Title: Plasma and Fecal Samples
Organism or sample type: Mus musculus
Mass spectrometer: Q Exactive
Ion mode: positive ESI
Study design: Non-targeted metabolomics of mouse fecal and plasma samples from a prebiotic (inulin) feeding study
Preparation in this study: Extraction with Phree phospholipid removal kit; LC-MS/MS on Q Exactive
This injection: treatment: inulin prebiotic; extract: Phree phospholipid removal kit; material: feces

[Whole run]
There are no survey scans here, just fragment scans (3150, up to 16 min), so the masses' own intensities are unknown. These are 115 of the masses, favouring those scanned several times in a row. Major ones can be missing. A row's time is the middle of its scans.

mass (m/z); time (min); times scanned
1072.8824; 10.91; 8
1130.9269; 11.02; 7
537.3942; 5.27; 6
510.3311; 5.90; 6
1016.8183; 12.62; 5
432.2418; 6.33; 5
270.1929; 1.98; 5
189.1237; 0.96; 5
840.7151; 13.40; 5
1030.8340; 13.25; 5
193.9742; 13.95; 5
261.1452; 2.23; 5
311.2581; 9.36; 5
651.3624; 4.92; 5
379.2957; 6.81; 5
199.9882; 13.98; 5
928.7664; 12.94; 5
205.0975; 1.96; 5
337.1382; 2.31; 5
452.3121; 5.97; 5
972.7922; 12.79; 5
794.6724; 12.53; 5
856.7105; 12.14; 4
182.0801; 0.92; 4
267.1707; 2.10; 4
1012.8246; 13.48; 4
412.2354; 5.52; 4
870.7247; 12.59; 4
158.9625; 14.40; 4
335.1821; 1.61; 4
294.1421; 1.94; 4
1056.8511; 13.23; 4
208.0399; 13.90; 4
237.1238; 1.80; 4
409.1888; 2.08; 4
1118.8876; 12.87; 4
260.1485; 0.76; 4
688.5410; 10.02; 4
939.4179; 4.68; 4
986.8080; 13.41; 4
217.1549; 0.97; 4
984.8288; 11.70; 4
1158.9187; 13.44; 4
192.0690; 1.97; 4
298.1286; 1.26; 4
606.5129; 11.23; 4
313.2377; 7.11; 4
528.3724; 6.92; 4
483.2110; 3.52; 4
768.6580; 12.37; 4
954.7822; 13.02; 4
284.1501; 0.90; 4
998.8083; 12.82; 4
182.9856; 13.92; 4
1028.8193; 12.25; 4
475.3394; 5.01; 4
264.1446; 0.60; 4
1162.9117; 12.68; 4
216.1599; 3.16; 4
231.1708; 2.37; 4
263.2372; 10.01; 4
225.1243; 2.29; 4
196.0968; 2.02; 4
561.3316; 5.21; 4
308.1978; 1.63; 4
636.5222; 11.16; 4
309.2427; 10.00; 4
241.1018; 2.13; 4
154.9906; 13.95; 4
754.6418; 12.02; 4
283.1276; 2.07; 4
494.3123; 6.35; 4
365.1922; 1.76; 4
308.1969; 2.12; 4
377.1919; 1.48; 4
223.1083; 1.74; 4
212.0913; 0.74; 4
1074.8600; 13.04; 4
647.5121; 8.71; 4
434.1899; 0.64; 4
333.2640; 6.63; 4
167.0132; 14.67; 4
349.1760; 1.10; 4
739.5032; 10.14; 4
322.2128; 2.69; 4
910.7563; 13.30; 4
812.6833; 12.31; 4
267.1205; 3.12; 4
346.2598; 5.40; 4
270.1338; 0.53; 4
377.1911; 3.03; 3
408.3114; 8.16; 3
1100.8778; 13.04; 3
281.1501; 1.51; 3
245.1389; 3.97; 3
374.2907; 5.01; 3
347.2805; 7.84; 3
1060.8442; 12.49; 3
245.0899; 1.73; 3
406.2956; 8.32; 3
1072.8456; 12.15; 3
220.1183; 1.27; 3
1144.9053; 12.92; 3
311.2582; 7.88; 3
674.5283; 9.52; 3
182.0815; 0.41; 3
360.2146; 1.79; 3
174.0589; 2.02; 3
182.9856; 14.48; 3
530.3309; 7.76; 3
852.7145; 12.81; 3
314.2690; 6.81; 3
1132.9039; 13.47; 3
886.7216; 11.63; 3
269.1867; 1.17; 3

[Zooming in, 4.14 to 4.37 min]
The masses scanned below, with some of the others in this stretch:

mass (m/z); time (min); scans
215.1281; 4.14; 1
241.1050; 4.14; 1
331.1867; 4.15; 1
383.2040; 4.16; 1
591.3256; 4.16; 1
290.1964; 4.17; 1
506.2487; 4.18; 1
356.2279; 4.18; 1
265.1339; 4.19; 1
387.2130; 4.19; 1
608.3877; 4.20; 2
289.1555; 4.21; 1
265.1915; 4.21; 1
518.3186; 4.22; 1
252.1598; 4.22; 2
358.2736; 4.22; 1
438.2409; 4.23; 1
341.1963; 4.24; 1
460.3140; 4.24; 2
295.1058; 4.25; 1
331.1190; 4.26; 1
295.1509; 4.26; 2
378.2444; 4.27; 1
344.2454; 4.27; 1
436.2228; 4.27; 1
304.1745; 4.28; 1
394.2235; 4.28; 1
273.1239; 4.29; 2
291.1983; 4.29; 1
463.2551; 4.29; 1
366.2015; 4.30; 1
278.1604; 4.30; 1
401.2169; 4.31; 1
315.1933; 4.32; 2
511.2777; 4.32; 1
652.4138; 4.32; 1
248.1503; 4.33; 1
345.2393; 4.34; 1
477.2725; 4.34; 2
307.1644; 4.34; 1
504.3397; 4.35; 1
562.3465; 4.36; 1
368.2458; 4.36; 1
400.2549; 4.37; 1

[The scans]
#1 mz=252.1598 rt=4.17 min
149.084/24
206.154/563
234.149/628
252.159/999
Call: C14H22NO3+; most likely C14H21NO3 as [M+H]+. No structure assigned. (p = 0.93).
Peaks: 252.159: C14H22NO3+ (precursor); 234.149: C14H20NO2+ (loss of H2O); 206.154: C13H20NO+ (loss of CH2O2)
Chance of each structure for C14H21NO3 [M+H]+: 0.10 CC(C)CC(NCCc1ccc(O)cc1)C(=O)O; 0.06 8-(5-hydroxy-6-methyl-2-pyridinyl)octanoic acid, Cc1nc(CCCCCCCC(=O)O)ccc1O; 0.05 2-[(2-hydroxy-2-phenylethyl)amino]-4-methylpentanoic acid, CC(C)CC(NCC(O)c1ccccc1)C(=O)O; 0.79 none of these

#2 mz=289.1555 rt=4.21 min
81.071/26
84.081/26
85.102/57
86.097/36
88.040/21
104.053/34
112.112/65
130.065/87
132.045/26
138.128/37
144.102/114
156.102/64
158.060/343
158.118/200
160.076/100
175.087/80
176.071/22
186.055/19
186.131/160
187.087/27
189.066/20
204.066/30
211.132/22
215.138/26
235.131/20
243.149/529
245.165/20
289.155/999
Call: C16H21N2O3+; most likely C16H20N2O3 as [M+H]+. No structure assigned. (p = 0.79). Likely class: Carboxylic acids and derivatives.
Peaks: 289.155: C16H21N2O3+ (precursor); 243.149: C15H19N2O+ (loss of CH2O2); 211.132: C12H19O3+ (loss of C4H2N2); 204.066: C11H10NO3+ (loss of C5H11N); 187.087: C11H11N2O+; 176.071: C10H10NO2+; 175.087: C10H11N2O+; 160.076: C10H10NO+; 158.118: C8H16NO2+; 158.060: C10H8NO+; 156.102: C8H14NO2+; 144.102: C7H14NO2+; 138.128: C9H16N+; 132.045: C8H6NO+; 130.065: C9H8N+; 112.112: C7H14N+; 86.097: C5H12N+; 85.102: C6H13+; 84.081: C5H10N+; 81.071: C6H9+

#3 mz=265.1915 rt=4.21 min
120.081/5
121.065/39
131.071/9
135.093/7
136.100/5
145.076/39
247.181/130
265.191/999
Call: Composition C15H25N2O2+; not identified further. (p = 0.99).
Peaks: 265.191: C15H25N2O2+ (precursor); 247.181: C15H23N2O+ (loss of H2O); 145.076: C9H9N2+; 121.065: C8H9O+; 120.081: C8H10N+

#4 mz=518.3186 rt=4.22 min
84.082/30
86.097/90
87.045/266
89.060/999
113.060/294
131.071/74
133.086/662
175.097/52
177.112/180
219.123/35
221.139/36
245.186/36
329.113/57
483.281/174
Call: C22H48NO12+; most likely C22H44O12 as [M+NH4]+. No structure assigned. (p = 0.86).
Peaks: 483.281: C22H43O11+ (loss of H2O + NH3); 177.112: C8H17O4+; 175.097: C8H15O4+; 133.086: C6H13O3+; 131.071: C6H11O3+; 113.060: C6H9O2+; 89.060: C4H9O2+; 87.045: C4H7O2+
Chance of each structure for C22H44O12 [M+NH4]+: 0.18 COC(=O)CCOCCOCCOCCOCCOCCOCCOCCOCCOCCO; 0.04 O=CCOCCOCCOCCOCCOCCOCCOCCOCCOCCOCCO (in silico); 0.78 none of these

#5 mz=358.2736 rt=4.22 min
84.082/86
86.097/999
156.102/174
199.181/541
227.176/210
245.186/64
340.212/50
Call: Low-mass fragments fit 86.097 C5H12N+, 84.082 C5H10N+. Commonly read as 86.097 (leucine or isoleucine immonium), though other structures fit.

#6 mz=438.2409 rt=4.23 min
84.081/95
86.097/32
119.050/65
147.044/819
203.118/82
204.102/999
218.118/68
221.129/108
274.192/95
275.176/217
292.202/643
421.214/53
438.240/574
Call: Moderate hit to Dicoumaroyl Spermidine, O=C(C=Cc1ccc(O)cc1)NCCCCNCCCNC(=O)C=Cc1ccc(O)cc1; C25H31N3O4 as [M+H]+. The formula is firmer than the structure.
Peaks: 438.240: C25H32N3O4+ (precursor); 292.202: C16H26N3O2+; 275.176: C16H23N2O2+; 274.192: C16H24N3O+; 221.129: C12H17N2O2+; 204.102: C12H14NO2+; 203.118: C12H15N2O+; 147.044: C9H7O2+; 119.050: C8H7O+

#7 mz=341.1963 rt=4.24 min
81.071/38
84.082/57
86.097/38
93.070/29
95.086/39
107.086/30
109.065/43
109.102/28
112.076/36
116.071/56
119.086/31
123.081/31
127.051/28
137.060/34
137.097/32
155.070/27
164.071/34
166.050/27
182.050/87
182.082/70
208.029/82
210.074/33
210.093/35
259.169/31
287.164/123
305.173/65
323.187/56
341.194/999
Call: Likely metal adduct ion. (p = 0.53)

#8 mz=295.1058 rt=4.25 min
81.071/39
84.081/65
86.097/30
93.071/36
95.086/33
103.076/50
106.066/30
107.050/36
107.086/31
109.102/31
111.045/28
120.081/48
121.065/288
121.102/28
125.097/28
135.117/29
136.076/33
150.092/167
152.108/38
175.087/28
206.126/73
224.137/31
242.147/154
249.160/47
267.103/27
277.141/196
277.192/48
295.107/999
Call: C15H16N2NaO3+; most likely C15H16N2O3 as [M+Na]+. No structure assigned. This ion alone may not settle the call. (p = 0.88).
Peaks: 295.107: C15H16N2NaO3+ (precursor); 175.087: C10H11N2O+; 152.108: C9H14NO+; 150.092: C9H12NO+; 136.076: C8H10NO+; 125.097: C8H13O+; 121.102: C9H13+; 121.065: C8H9O+; 120.081: C8H10N+; 111.045: C6H7O2+; 109.102: C8H13+; 107.086: C8H11+; 107.050: C7H7O+; 106.066: C7H8N+; 103.076: C5H11O2+; 95.086: C7H11+; 93.071: C7H9+; 86.097: C5H12N+; 84.081: C5H10N+; 81.071: C6H9+

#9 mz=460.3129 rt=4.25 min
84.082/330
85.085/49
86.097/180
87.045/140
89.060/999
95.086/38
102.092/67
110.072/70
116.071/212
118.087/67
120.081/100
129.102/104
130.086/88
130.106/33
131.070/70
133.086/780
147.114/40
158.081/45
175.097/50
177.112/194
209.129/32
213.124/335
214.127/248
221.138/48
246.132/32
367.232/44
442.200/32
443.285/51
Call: Tentative composition C20H46NO10+. (p = 0.56).
Peaks: 443.285: C20H43O10+ (loss of NH3); 367.232: C17H35O8+; 221.138: C10H21O5+; 177.112: C8H17O4+; 175.097: C8H15O4+; 158.081: C7H12NO3+; 133.086: C6H13O3+; 131.070: C6H11O3+; 89.060: C4H9O2+; 87.045: C4H7O2+

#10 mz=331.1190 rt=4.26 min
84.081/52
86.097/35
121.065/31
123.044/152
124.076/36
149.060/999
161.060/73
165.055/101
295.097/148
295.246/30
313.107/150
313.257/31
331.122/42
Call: C18H19O6+; most likely C18H18O6 as [M+H]+. No structure assigned. (p = 0.96).
Peaks: 331.122: C18H19O6+ (precursor); 313.107: C18H17O5+ (loss of H2O); 295.097: C18H15O4+ (loss of 2 H2O); 165.055: C9H9O3+; 161.060: C10H9O2+; 149.060: C9H9O2+; 123.044: C7H7O2+
Chance of each structure for C18H18O6 [M+H]+: 0.13 3,4-bis[(3,4-dihydroxyphenyl)methyl]oxolan-2-one, O=C1OCC(Cc2ccc(O)c(O)c2)C1Cc1ccc(O)c(O)c1; 0.06 O=C1OCC(Cc2cc(O)cc(O)c2)C1Cc1cc(O)cc(O)c1 (in silico); 0.81 none of these

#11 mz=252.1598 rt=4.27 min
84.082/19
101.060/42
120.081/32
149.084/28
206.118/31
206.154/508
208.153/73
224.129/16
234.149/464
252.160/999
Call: C14H22NO3+; most likely C14H21NO3 as [M+H]+. No structure assigned. (p = 0.89).
Peaks: 252.160: C14H22NO3+ (precursor); 234.149: C14H20NO2+ (loss of H2O); 206.154: C13H20NO+ (loss of CH2O2); 206.118: C12H16NO2+ (loss of C2H6O); 120.081: C8H10N+; 101.060: C5H9O2+
Chance of each structure for C14H21NO3 [M+H]+: 0.10 CC(C)CC(NCCc1ccc(O)cc1)C(=O)O; 0.06 8-(5-hydroxy-6-methyl-2-pyridinyl)octanoic acid, Cc1nc(CCCCCCCC(=O)O)ccc1O; 0.05 2-[(2-hydroxy-2-phenylethyl)amino]-4-methylpentanoic acid, CC(C)CC(NCC(O)c1ccccc1)C(=O)O; 0.79 none of these

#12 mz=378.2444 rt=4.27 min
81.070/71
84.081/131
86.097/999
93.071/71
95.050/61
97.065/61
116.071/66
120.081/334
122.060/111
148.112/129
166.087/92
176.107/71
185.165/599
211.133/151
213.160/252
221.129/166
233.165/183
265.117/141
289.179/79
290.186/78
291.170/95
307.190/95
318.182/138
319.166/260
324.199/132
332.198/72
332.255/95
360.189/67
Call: Low-mass fragments fit 148.112 C10H14N+, 120.081 C8H10N+, 116.071 C5H10NO2+, 97.065 C6H9O+, 95.050 C6H7O+, 93.071 C7H9+, 86.097 C5H12N+, 84.081 C5H10N+, 81.070 C6H9+. Commonly read as 120.081 (phenylalanine immonium), 86.097 (leucine or isoleucine immonium), though other structures fit.

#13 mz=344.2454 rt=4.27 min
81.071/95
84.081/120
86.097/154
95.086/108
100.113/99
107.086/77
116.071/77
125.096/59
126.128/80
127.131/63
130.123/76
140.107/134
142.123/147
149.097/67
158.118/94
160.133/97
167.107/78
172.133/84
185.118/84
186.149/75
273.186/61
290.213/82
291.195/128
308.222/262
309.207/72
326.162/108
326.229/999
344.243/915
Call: Tentative composition C18H34NO5+.

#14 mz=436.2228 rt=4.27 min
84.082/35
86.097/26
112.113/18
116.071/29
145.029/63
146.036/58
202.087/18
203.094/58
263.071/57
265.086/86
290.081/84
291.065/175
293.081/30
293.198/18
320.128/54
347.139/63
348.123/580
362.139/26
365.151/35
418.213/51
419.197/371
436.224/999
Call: C25H30N3O4+; most likely C25H29N3O4 as [M+H]+. No structure assigned. (p = 0.96).
Peaks: 436.224: C25H30N3O4+ (precursor); 419.197: C25H27N2O4+ (loss of NH3); 418.213: C25H28N3O3+ (loss of H2O); 365.151: C21H21N2O4+ (loss of C4H9N); 362.139: C22H20NO4+ (loss of C3H10N2); 348.123: C21H18NO4+ (loss of C4H12N2); 347.139: C21H19N2O3+ (loss of C4H11NO); 320.128: C20H18NO3+; 293.081: C18H13O4+; 291.065: C18H11O4+; 290.081: C18H12NO3+; 265.086: C17H13O3+; 263.071: C17H11O3+; 145.029: C9H5O2+; 116.071: C5H10NO2+; 86.097: C5H12N+; 84.082: C5H10N+
Chance of each structure for C25H29N3O4 [M+H]+: 0.28 Cadabicine, O=C1C=Cc2ccc(O)c(c2)Oc2ccc(cc2)C=CC(=O)NCCCNCCCCN1; 0.08 O=C1C=Cc2ccc(cc2)Oc2cc(ccc2O)C=CC(=O)NCCCNCCCCN1 (in silico); 0.64 none of these

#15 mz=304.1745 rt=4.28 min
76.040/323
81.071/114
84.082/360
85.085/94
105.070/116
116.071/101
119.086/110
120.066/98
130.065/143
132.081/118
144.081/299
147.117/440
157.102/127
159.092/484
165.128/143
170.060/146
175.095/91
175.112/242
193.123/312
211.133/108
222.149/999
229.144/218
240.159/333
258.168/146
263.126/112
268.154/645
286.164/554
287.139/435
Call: Losses from the precursor: H2O to 286.164, 2 H2O to 268.154, CH2O2 + H2O to 240.159, C2H5NO2 to 229.144. Formula candidates: C14H26NO6+, score 0.80. Top candidate: [M+H]+ of C14H25NO6. Assuming C14H26NO6+: assigned product ions: 286.164 C14H24NO5+, 268.154 C14H22NO4+, 240.159 C13H22NO3+, 229.144 C12H21O4+, 222.149 C13H20NO2+, 211.133 C12H19O3+, 193.123 C12H17O2+, 175.112 C12H15O+, 165.128 C11H17O+, 157.102 C12H13+, 147.117 C11H15+, 144.081 C10H10N+, 132.081 C9H10N+, 130.065 C9H8N+, 120.066 C4H10NO3+, 119.086 C9H11+, 116.071 C5H10NO2+, 105.070 C8H9+, 84.082 C5H10N+, 81.071 C6H9+, 76.040 C2H6NO2+.

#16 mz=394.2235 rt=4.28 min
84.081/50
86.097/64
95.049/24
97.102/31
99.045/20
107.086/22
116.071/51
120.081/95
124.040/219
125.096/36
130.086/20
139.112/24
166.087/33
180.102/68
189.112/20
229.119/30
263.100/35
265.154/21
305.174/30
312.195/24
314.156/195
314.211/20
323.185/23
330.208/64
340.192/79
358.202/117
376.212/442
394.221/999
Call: Tentative composition C21H32NO6+. (p = 0.79).
Peaks: 394.221: C21H32NO6+ (precursor); 376.212: C21H30NO5+ (loss of H2O); 358.202: C21H28NO4+ (loss of 2 H2O); 340.192: C21H26NO3+ (loss of 3 H2O); 330.208: C20H28NO3+ (loss of CH2O2 + H2O); 323.185: C18H27O5+ (loss of C3H5NO); 314.211: C20H28NO2+ (loss of CH4O4); 305.174: C18H25O4+ (loss of C3H7NO2); 189.112: C9H17O4+; 180.102: C10H14NO2+; 166.087: C9H12NO2+; 139.112: C9H15O+; 130.086: C6H12NO2+; 125.096: C8H13O+; 124.040: C6H6NO2+; 120.081: C8H10N+; 116.071: C5H10NO2+; 107.086: C8H11+; 99.045: C5H7O2+; 97.102: C7H13+; 95.049: C6H7O+; 86.097: C5H12N+; 84.081: C5H10N+

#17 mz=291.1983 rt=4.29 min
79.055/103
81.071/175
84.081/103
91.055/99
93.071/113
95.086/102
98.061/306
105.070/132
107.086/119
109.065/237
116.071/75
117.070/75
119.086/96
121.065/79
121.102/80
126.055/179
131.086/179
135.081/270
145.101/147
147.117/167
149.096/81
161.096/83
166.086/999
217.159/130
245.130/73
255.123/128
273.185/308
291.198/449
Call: Low-mass fragments fit 91.055 C7H7+, 84.081 C5H10N+, 81.071 C6H9+, 79.055 C6H7+.

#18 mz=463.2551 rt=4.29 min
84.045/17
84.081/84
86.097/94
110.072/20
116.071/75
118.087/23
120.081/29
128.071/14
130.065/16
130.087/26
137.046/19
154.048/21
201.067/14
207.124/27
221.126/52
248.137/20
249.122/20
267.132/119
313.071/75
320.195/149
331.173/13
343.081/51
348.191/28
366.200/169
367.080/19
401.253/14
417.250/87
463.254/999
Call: Losses from the precursor: CH2O2 to 417.250. Low-mass fragments fit 130.087 C6H12NO2+, 130.065 C9H8N+, 128.071 C6H10NO2+, 120.081 C8H10N+, 118.087 C5H12NO2+, 116.071 C5H10NO2+, 86.097 C5H12N+, 84.081 C5H10N+, 84.045 C4H6NO+. Commonly read as 120.081 (phenylalanine immonium), 86.097 (leucine or isoleucine immonium), 84.081 (lysine or pipecolate immonium), though other structures fit.

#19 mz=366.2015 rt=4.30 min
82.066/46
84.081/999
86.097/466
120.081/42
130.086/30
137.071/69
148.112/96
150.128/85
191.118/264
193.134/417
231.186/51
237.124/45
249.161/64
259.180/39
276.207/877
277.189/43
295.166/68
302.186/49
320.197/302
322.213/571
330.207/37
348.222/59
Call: Losses from the precursor: CO2 to 322.213, CH2O2 to 320.197. Low-mass fragments fit 150.128 C10H16N+, 148.112 C10H14N+, 86.097 C5H12N+, 84.081 C5H10N+. Commonly read as 86.097 (leucine or isoleucine immonium), 84.081 (lysine or pipecolate immonium), though other structures fit. Formula candidates: C18H28N3O5+, score 0.40.

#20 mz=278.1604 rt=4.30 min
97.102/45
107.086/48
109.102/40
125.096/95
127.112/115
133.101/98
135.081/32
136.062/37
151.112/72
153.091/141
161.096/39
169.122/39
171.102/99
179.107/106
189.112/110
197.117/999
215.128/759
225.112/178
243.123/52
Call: C12H24NO6+; most likely C12H20O6 as [M+NH4]+. No structure assigned. (p = 0.96).
Peaks: 243.123: C12H19O5+ (loss of H2O + NH3); 225.112: C12H17O4+ (loss of 2 H2O + NH3); 215.128: C11H19O4+ (loss of CH5NO2); 197.117: C11H17O3+; 189.112: C9H17O4+ (loss of C3H7NO2); 179.107: C11H15O2+; 171.102: C9H15O3+; 153.091: C9H13O2+; 151.112: C10H15O+; 133.101: C10H13+; 127.112: C8H15O+; 125.096: C8H13O+; 107.086: C8H11+; 97.102: C7H13+
Chance of each structure for C12H20O6 [M+NH4]+: 0.14 O=C(O)CCCCCCCC(=O)CC(O)C(=O)O (in silico); 0.09 8-[(2S,4S)-2,4-dihydroxy-3-oxooxolan-2-yl]octanoic acid, O=C(O)CCCCCCCC1(O)OCC(O)C1=O; 0.77 none of these

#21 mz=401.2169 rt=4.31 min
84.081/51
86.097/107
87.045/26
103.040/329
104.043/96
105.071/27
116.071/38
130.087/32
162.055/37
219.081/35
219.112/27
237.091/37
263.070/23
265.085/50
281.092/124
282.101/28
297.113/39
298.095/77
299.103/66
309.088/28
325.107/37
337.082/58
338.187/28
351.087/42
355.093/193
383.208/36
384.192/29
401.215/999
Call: Low-mass fragments fit 130.087 C6H12NO2+, 116.071 C5H10NO2+, 105.071 C8H9+, 103.040 C4H7O3+, 87.045 C4H7O2+, 86.097 C5H12N+, 84.081 C5H10N+. Commonly read as 86.097 (leucine or isoleucine immonium), 84.081 (lysine or pipecolate immonium), though other structures fit.

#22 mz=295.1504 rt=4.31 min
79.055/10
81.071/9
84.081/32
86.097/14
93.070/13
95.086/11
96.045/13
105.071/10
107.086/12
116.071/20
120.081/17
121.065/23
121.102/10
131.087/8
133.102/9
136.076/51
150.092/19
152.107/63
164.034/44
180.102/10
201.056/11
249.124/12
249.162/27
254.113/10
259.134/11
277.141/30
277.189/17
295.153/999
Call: Losses from the precursor: H2O to 277.141. Low-mass fragments fit 133.102 C10H13+, 131.087 C10H11+, 121.102 C9H13+, 116.071 C5H10NO2+, 105.071 C8H9+, 95.086 C7H11+, 93.070 C7H9+, 86.097 C5H12N+, 84.081 C5H10N+, 81.071 C6H9+. Commonly read as 86.097 (leucine or isoleucine immonium), 84.081 (lysine or pipecolate immonium), though other structures fit.

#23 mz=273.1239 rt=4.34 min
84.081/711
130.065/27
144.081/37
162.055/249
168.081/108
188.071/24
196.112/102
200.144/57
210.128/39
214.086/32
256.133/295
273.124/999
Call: Elutes with scan 8, and together they fit one molecule, C15H16N2O3, as [M+Na]+ there and [M+H]+ here. That would make the ion C15H17N2O3+.
Peaks: 273.124: C15H17N2O3+ (precursor); 214.086: C13H12NO2+ (loss of C2H5NO); 196.112: C14H14N+ (loss of CH3NO3); 168.081: C12H10N+; 162.055: C9H8NO2+; 144.081: C10H10N+; 84.081: C5H10N+
Chance of each structure for C15H16N2O3 [M+H]+: 0.12 N-(2-oxochromen-6-yl)piperidine-2-carboxamide, O=C(Nc1ccc2oc(=O)ccc2c1)C1CCCCN1; 0.03 1-amino-N-(2-oxochromen-6-yl)cyclopentane-1-carboxamide, NC1(C(=O)Nc2ccc3oc(=O)ccc3c2)CCCC1; 0.85 none of these

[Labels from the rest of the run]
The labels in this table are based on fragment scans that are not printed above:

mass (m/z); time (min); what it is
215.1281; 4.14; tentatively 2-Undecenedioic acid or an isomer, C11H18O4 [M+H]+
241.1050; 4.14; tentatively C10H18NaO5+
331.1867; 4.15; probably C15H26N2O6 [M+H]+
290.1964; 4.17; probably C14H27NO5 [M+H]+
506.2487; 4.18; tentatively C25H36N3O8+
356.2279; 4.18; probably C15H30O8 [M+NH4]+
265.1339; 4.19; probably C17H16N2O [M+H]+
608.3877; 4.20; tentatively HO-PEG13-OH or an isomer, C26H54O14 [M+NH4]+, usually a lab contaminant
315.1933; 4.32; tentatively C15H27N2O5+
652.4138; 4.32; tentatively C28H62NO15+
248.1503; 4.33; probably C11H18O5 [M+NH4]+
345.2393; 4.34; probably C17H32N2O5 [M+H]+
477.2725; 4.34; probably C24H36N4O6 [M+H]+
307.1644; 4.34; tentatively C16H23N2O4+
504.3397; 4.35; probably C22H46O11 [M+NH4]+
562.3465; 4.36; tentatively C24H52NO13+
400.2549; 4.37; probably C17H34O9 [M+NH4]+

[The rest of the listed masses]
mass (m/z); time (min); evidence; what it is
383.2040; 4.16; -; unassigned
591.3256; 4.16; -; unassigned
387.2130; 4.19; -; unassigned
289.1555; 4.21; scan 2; probably C16H20N2O3 [M+H]+
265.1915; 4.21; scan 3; C15H25N2O2+
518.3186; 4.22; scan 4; probably C22H44O12 [M+NH4]+
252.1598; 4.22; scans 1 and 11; probably C14H21NO3 [M+H]+
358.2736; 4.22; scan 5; unassigned
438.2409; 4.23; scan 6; tentatively Dicoumaroyl Spermidine or an isomer, C25H31N3O4 [M+H]+
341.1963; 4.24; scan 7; probably a metal adduct ion
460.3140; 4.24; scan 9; tentatively C20H46NO10+
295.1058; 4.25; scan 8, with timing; probably [M+Na]+ of the molecule that gives 273.1239 (C15H16N2O3)
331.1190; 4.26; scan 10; probably C18H18O6 [M+H]+
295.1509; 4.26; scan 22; unassigned
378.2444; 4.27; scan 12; unassigned
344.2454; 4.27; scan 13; tentatively C18H34NO5+
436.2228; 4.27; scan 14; probably C25H29N3O4 [M+H]+
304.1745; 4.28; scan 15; unassigned
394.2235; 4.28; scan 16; tentatively C21H32NO6+
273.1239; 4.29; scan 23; probably C15H16N2O3 [M+H]+
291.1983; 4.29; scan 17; unassigned
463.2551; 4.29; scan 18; unassigned
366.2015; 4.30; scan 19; unassigned
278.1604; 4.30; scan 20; probably C12H20O6 [M+NH4]+
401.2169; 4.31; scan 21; unassigned
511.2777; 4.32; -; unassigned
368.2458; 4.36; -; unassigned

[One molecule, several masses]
- At 4.29 min, 2 masses probably come from one molecule, C15H16N2O3: 273.1239 [M+H]+ and 295.1058 [M+Na]+.